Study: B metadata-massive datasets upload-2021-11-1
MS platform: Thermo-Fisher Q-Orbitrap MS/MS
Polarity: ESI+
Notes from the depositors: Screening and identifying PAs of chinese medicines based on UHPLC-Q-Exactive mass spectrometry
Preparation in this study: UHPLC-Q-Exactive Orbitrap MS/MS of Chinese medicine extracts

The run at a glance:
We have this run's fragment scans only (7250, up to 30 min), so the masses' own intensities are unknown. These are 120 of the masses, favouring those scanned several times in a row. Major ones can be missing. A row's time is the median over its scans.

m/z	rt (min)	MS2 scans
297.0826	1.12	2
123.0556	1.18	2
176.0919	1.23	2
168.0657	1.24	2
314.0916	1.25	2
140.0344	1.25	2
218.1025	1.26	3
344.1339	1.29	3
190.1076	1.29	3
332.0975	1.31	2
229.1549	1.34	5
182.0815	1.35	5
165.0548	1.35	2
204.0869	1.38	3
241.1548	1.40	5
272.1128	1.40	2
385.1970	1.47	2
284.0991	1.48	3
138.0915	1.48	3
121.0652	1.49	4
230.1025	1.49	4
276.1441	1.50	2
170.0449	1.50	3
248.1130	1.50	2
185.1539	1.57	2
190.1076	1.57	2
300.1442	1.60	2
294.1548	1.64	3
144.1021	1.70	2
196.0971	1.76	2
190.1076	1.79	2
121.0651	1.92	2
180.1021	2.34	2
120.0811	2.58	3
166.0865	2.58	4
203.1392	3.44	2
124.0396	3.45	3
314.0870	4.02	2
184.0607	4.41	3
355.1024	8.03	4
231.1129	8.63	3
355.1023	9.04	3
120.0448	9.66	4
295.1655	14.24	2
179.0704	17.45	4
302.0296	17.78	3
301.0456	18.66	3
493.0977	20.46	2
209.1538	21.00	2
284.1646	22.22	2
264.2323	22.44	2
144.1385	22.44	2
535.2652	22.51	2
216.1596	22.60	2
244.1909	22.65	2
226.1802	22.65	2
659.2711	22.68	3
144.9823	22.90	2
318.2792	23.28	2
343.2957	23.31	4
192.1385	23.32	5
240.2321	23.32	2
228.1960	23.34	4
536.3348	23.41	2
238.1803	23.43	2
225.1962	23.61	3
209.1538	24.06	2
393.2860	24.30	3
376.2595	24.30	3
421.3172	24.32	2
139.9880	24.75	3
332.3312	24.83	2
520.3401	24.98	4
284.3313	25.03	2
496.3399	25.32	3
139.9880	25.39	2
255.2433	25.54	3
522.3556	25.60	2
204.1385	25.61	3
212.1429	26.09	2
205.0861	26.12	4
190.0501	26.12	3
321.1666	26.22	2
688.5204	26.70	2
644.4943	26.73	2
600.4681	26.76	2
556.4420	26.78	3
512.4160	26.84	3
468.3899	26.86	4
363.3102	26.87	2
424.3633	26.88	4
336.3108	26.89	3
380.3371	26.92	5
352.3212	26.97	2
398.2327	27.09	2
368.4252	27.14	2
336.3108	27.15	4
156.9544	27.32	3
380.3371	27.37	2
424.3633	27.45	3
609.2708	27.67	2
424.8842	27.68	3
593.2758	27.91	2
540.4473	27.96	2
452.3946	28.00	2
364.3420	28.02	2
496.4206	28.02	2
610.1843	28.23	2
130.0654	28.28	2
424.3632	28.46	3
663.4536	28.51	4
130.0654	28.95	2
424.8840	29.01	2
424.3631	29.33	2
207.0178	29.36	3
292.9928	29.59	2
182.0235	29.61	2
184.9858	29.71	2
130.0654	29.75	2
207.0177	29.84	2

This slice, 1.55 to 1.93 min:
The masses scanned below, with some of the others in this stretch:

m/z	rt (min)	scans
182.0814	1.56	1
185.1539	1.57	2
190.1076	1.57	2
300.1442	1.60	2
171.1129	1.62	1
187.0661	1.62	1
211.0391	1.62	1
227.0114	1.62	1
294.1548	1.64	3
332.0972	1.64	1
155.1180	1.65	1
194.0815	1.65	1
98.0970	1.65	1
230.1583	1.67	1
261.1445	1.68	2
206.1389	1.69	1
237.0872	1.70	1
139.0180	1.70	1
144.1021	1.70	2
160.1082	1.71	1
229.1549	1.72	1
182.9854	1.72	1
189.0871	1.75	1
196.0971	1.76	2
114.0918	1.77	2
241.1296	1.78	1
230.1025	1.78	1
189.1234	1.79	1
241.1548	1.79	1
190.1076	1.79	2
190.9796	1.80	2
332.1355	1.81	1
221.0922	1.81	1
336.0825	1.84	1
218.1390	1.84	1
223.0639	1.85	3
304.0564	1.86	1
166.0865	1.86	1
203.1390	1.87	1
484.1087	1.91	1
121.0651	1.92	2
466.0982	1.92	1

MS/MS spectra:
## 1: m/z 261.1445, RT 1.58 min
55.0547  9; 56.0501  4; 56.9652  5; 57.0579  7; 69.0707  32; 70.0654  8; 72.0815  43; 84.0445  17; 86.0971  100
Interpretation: [M+H]+ of C11H20N2O5; a weak lead is Isoleucylglutamate, CCC(C)C(N)C(=O)NC(CCC(=O)O)C(=O)O or something close to it. Class: Carboxylic acids and derivatives.
Candidates for C11H20N2O5 [M+H]+, with the chance of each:
  Isoleucylglutamate, CCC(C)C(N)C(=O)NC(CCC(=O)O)C(=O)O, p=27%
  gamma-Glu-Ile, CCC(C)C(NC(=O)CCC(N)C(=O)O)C(=O)O, p=4%
  other, p=69%
Peaks:
  86.0971 C5H12N+
  84.0445 C4H6NO+
  72.0815 C4H10N+
  70.0654 C4H8N+
  69.0707 C5H9+
  56.0501 C3H6N+
  55.0547 C4H7+

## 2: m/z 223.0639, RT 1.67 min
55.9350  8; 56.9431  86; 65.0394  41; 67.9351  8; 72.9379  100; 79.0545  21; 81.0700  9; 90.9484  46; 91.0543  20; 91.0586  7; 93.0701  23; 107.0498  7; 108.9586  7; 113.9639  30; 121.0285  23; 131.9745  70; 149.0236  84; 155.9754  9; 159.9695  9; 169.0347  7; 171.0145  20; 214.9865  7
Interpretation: Likely iron adduct ion: FeC8H15N4+.

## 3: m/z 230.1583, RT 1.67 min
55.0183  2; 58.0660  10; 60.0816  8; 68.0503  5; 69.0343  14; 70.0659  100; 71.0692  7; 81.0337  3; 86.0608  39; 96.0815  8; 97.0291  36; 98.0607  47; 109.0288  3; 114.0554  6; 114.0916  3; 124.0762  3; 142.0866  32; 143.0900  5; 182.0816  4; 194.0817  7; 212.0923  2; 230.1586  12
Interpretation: Best ion formula, uncertain: C11H21N2O3+. Class: Carboxylic acids and derivatives. The selected precursor is its M+1 isotope peak.

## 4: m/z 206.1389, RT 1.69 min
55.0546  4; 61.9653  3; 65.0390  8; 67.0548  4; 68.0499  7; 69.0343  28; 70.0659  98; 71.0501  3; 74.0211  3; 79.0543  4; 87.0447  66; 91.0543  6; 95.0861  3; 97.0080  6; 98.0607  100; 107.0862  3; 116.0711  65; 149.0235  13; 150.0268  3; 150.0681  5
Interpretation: C9H20NO4+; most likely C9H19NO4 as [M+H]+. No structure assigned. Class: Carboxylic acids and derivatives.
Peaks:
  116.0711 C5H10NO2+
  98.0607 C5H8NO+
  91.0543 C7H7+
  87.0447 C4H7O2+
  70.0659 C4H8N+
  69.0343 C4H5O+
  68.0499 C4H6N+
  67.0548 C5H7+
  65.0390 C5H5+

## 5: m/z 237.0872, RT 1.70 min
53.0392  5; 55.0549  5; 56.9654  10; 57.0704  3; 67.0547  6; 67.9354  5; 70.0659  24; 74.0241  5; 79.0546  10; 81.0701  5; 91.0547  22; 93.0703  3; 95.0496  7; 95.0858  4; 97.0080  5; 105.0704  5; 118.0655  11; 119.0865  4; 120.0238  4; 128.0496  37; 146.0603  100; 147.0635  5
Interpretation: C11H13N2O4+; most likely C11H12N2O4 as [M+H]+. No structure assigned.
Candidates for C11H12N2O4 [M+H]+, with the chance of each:
  3-(3-hydroxy-2-oxo-2,3-dihydro-1H-indol-3-yl)-alanine, NC(CC1(O)C(=O)Nc2ccccc21)C(=O)O, p=35%
  O=C(O)C1CC2c3ccccc3N(O)C2(O)N1, p=9%
  O=C(O)C1CC2(O)c3cccc(O)c3NC2N1, p=5%
  2-amino-3-[(3S)-3-hydroperoxyindol-3-yl]propanoic acid, NC(CC1(OO)C=Nc2ccccc21)C(=O)O, p=5%
  2-amino-3-(1-hydroxy-2-oxo-3H-indol-3-yl)propanoic acid, NC(CC1C(=O)N(O)c2ccccc21)C(=O)O, p=5%
  other, p=41%
Peaks:
  146.0603 C9H8NO+
  128.0496 C9H6N+
  118.0655 C8H8N+
  105.0704 C8H9+
  95.0858 C7H11+
  95.0496 C6H7O+
  91.0547 C7H7+
  81.0701 C6H9+
  79.0546 C6H7+
  74.0241 C2H4NO2+
  70.0659 C4H8N+
  67.0547 C5H7+
  55.0549 C4H7+
  53.0392 C4H5+

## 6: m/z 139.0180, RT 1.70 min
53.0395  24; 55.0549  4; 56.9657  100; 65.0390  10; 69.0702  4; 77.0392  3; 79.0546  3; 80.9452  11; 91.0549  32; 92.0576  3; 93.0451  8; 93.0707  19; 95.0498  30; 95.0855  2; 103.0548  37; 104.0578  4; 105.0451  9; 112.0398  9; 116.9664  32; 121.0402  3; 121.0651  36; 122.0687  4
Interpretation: By mass alone: 65.0390 C5H5+. No formula scored well. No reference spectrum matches.

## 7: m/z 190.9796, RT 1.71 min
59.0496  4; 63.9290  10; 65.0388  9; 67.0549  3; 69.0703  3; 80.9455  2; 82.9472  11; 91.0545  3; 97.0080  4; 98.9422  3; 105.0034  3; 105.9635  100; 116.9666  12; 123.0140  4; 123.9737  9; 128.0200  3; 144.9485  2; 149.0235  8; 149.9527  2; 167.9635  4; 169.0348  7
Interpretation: Likely calcium adduct ion: CaC3H7N2O3S+.

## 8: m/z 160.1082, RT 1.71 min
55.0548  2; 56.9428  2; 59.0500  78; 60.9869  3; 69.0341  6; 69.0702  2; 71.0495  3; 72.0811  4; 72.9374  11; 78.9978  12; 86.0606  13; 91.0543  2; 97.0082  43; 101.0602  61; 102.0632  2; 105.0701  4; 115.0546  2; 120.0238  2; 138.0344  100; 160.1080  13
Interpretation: Best ion formula, uncertain: C6H14N3O2+. Much of the strong signal is not assigned to this ion.

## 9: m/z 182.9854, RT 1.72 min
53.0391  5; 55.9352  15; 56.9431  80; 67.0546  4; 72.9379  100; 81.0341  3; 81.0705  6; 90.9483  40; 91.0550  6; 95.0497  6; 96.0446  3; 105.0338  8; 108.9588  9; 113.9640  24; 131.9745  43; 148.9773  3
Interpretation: Reads as inorganic or metal-containing ion.

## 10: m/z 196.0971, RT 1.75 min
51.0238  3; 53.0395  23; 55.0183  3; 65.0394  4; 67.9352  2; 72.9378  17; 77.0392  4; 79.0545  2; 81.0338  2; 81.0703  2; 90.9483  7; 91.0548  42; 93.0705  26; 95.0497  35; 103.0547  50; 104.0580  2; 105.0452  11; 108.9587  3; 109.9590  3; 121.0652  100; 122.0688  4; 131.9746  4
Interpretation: The ion is C10H14NO3+.
Peaks:
  121.0652 C8H9O+
  103.0547 C8H7+
  95.0497 C6H7O+
  93.0705 C7H9+
  91.0548 C7H7+
  77.0392 C6H5+
  53.0395 C4H5+

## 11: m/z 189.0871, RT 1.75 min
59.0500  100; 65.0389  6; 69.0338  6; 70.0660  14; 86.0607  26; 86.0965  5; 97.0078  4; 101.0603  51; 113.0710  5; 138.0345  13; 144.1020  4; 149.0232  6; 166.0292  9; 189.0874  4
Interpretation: The ion is C7H13N2O4+.
Peaks:
  189.0874 precursor
  113.0710 C5H9N2O+
  101.0603 C5H9O2+
  86.0965 C5H12N+
  86.0607 C4H8NO+
  70.0660 C4H8N+
  69.0338 C4H5O+
  65.0389 C5H5+
  59.0500 C3H7O+

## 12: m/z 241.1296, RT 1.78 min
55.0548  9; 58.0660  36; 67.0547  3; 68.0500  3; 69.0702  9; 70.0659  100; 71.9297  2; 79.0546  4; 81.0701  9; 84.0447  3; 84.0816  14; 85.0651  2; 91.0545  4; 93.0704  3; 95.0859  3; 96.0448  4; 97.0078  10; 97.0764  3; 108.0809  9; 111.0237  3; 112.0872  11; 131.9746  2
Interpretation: Tentatively Anserine, Cn1cncc1CC(NC(=O)CCN)C(=O)O (C10H16N4O3, [M+H]+). This spectrum alone may not be enough to confirm it.
Candidates for C10H16N4O3 [M+H]+, with the chance of each:
  Anserine, Cn1cncc1CC(NC(=O)CCN)C(=O)O, p=53%
  other, p=47%
Peaks:
  112.0872 C5H10N3+
  108.0809 C7H10N+
  96.0448 C5H6NO+
  84.0816 C5H10N+
  81.0701 C6H9+
  79.0546 C6H7+
  70.0659 C4H8N+
  69.0702 C5H9+
  58.0660 C3H8N+
  55.0548 C4H7+

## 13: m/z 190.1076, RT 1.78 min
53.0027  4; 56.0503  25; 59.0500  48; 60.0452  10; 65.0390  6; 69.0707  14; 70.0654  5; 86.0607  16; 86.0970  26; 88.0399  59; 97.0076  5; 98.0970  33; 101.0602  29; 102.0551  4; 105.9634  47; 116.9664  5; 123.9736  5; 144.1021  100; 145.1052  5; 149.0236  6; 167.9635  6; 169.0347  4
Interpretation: The ion is C8H16NO4+. Class: Carboxylic acids and derivatives.
Peaks:
  144.1021 C7H14NO2+
  102.0551 C4H8NO2+
  101.0602 C5H9O2+
  98.0970 C6H12N+
  88.0399 C3H6NO2+
  86.0970 C5H12N+
  86.0607 C4H8NO+
  70.0654 C4H8N+
  69.0707 C5H9+
  65.0390 C5H5+
  60.0452 C2H6NO+
  59.0500 C3H7O+
  56.0503 C3H6N+
  53.0027 C3HO+

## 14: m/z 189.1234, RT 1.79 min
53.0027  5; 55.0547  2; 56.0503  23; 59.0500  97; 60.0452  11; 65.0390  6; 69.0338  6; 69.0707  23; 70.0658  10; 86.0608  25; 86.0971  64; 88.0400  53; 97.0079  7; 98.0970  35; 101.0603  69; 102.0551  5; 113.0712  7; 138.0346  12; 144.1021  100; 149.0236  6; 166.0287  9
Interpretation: C8H17N2O3+; most likely C8H16N2O3 as [M+H]+. No structure assigned.
Peaks:
  144.1021 C7H14NO2+
  113.0712 C5H9N2O+
  102.0551 C4H8NO2+
  101.0603 C5H9O2+
  98.0970 C6H12N+
  88.0400 C3H6NO2+
  86.0971 C5H12N+
  86.0608 C4H8NO+
  70.0658 C4H8N+
  69.0707 C5H9+
  69.0338 C4H5O+
  65.0390 C5H5+
  60.0452 C2H6NO+
  59.0500 C3H7O+
  56.0503 C3H6N+
  53.0027 C3HO+

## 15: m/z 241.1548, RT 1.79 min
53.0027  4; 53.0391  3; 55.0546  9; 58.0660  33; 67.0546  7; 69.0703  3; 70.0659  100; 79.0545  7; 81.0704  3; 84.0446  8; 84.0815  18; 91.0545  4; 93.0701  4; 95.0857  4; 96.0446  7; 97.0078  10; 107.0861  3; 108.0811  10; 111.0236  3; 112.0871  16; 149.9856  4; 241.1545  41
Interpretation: The ion is C12H21N2O3+.
Peaks:
  241.1545 precursor
  108.0811 C7H10N+
  96.0446 C5H6NO+
  91.0545 C7H7+
  84.0815 C5H10N+
  84.0446 C4H6NO+
  79.0545 C6H7+
  70.0659 C4H8N+
  67.0546 C5H7+
  58.0660 C3H8N+
  55.0546 C4H7+

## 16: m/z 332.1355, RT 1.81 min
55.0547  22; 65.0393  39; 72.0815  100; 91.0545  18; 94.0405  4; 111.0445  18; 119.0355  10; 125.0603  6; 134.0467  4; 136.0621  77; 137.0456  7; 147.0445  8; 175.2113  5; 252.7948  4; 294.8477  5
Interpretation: By mass alone: 136.0621 C5H6N5+, 125.0603 C7H9O2+, 119.0355 C5H3N4+, 111.0445 C6H7O2+, 91.0545 C7H7+, 55.0547 C4H7+. Possible markers: 136.0621 (protonated adenine), 91.0545 (benzyl or tropylium). No formula scored well. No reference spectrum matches.

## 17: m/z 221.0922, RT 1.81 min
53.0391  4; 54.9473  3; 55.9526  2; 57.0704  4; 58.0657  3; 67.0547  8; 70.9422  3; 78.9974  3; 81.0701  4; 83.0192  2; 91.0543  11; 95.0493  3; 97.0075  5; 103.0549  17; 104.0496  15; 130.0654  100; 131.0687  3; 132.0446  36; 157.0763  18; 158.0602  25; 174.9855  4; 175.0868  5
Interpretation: C11H13N2O3+; most likely C11H12N2O3 as [M+H]+. No structure assigned. Class: Indoles and derivatives.
Candidates for C11H12N2O3 [M+H]+, with the chance of each:
  Oxindolylalanine, NC(CC1C(=O)Nc2ccccc21)C(=O)O, p=39%
  2-amino-3-(3-hydroxyindol-3-yl)propanoic acid, NC(CC1(O)C=Nc2ccccc21)C(=O)O, p=5%
  2-(3-amino-2-oxo-3,4-dihydro-1H-quinolin-4-yl)acetic acid, NC1C(=O)Nc2ccccc2C1CC(=O)O, p=4%
  NC1CC2(O)C(O)c3ccccc3N2C1=O (in silico), p=3%
  other, p=49%
Peaks:
  175.0868 C10H11N2O+
  158.0602 C10H8NO+
  157.0763 C10H9N2+
  132.0446 C8H6NO+
  130.0654 C9H8N+
  104.0496 C7H6N+
  103.0549 C8H7+
  91.0543 C7H7+
  81.0701 C6H9+
  67.0547 C5H7+
  53.0391 C4H5+

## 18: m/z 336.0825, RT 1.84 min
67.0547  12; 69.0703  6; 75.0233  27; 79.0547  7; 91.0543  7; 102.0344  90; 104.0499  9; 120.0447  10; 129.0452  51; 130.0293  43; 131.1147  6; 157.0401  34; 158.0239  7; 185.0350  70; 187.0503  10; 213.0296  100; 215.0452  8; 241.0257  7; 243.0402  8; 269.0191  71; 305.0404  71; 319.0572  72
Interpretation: Best formula C14H13N3O7 as [M+H]+; not identified further.
Peaks:
  319.0572 C14H11N2O7+
  305.0404 C13H9N2O7+
  243.0402 C12H7N2O4+
  215.0452 C11H7N2O3+
  187.0503 C10H7N2O2+
  157.0401 C9H5N2O+
  129.0452 C8H5N2+
  120.0447 C7H6NO+
  104.0499 C7H6N+
  102.0344 C7H4N+
  91.0543 C7H7+
  79.0547 C6H7+
  69.0703 C5H9+
  67.0547 C5H7+

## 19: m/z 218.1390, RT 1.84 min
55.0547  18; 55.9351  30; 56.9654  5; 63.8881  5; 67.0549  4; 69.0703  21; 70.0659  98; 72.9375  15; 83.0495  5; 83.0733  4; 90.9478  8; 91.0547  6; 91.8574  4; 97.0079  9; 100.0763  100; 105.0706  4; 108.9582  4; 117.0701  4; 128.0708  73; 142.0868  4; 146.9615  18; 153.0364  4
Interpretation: The ion is C10H20NO4+.
Peaks:
  142.0868 C7H12NO2+
  128.0708 C6H10NO2+
  117.0701 C9H9+
  100.0763 C5H10NO+
  91.0547 C7H7+
  83.0495 C5H7O+
  70.0659 C4H8N+
  69.0703 C5H9+
  67.0549 C5H7+
  55.0547 C4H7+

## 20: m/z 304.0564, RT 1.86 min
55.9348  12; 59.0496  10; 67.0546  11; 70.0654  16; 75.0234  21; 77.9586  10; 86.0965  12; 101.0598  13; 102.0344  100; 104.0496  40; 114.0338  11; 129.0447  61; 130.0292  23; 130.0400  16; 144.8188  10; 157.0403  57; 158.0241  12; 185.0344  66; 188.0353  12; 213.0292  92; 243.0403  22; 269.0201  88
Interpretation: Losses from the precursor: H2O + NH3 to 269.0201. By mass alone: 130.0400 C7H4N3+, 129.0447 C8H5N2+, 104.0496 C7H6N+, 102.0344 C7H4N+, 101.0598 C5H9O2+, 86.0965 C5H12N+, 70.0654 C4H8N+, 67.0546 C5H7+, 59.0496 C3H7O+. Possible markers: 70.0654 (proline immonium). No formula scored well. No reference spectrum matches.

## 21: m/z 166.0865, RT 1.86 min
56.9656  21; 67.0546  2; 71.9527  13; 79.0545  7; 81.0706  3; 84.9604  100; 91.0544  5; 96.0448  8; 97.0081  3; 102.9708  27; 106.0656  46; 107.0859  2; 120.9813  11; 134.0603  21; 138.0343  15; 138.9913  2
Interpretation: Best ion formula, uncertain: C9H12NO2+. Much of the strong signal is not assigned to this ion.

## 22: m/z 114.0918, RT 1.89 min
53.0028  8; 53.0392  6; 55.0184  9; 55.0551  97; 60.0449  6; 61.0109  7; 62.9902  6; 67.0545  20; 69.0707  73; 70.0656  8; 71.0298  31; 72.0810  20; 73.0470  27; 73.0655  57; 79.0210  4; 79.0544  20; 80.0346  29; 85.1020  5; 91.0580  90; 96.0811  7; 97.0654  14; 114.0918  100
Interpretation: The ion is C6H12NO+.
Peaks:
  114.0918 precursor
  97.0654 C6H9O+
  96.0811 C6H10N+
  79.0544 C6H7+
  73.0655 C4H9O+
  72.0810 C4H10N+
  70.0656 C4H8N+
  69.0707 C5H9+
  67.0545 C5H7+
  60.0449 C2H6NO+
  55.0551 C4H7+
  55.0184 C3H3O+
  53.0392 C4H5+
  53.0028 C3HO+

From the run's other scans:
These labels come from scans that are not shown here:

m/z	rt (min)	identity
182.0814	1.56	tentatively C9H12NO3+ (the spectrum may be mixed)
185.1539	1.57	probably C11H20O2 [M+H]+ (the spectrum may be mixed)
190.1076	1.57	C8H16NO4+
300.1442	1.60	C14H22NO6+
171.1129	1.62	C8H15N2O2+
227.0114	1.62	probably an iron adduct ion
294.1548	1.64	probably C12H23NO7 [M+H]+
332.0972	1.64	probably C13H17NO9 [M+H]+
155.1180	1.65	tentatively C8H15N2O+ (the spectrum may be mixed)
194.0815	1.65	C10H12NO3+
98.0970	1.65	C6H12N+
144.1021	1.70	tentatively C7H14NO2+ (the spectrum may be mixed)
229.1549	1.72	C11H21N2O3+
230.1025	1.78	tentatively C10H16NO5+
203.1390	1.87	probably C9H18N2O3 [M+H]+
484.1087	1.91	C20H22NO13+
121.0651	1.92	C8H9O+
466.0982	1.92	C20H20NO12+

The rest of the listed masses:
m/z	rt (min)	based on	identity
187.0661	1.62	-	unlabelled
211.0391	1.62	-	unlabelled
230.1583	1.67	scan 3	perhaps an isotope peak of C11H21N2O3+
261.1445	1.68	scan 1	tentatively Isoleucylglutamate or an isomer, C11H20N2O5 [M+H]+
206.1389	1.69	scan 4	probably C9H19NO4 [M+H]+
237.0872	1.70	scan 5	probably C11H12N2O4 [M+H]+
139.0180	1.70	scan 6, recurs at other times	unlabelled (perhaps background, or a peak's tail)
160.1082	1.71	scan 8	tentatively C6H14N3O2+ (the spectrum may be mixed)
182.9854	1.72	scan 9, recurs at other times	probably an inorganic or metal-containing ion (perhaps background, or a peak's tail)
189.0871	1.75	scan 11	C7H13N2O4+
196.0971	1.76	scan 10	C10H14NO3+
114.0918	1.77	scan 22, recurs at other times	C6H12NO+ (perhaps background, or a peak's tail)
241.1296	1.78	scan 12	tentatively Anserine, C10H16N4O3 [M+H]+
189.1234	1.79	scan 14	probably C8H16N2O3 [M+H]+
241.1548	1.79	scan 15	C12H21N2O3+
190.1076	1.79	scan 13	C8H16NO4+
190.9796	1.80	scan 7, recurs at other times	probably a calcium adduct ion (perhaps background, or a peak's tail)
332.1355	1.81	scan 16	unlabelled
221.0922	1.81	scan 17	probably C11H12N2O3 [M+H]+
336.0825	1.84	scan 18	probably C14H13N3O7 [M+H]+
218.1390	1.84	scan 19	C10H20NO4+
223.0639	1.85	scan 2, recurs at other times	probably an iron adduct ion (perhaps background, or a peak's tail)
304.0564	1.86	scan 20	unlabelled
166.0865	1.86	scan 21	tentatively C9H12NO2+ (the spectrum may be mixed)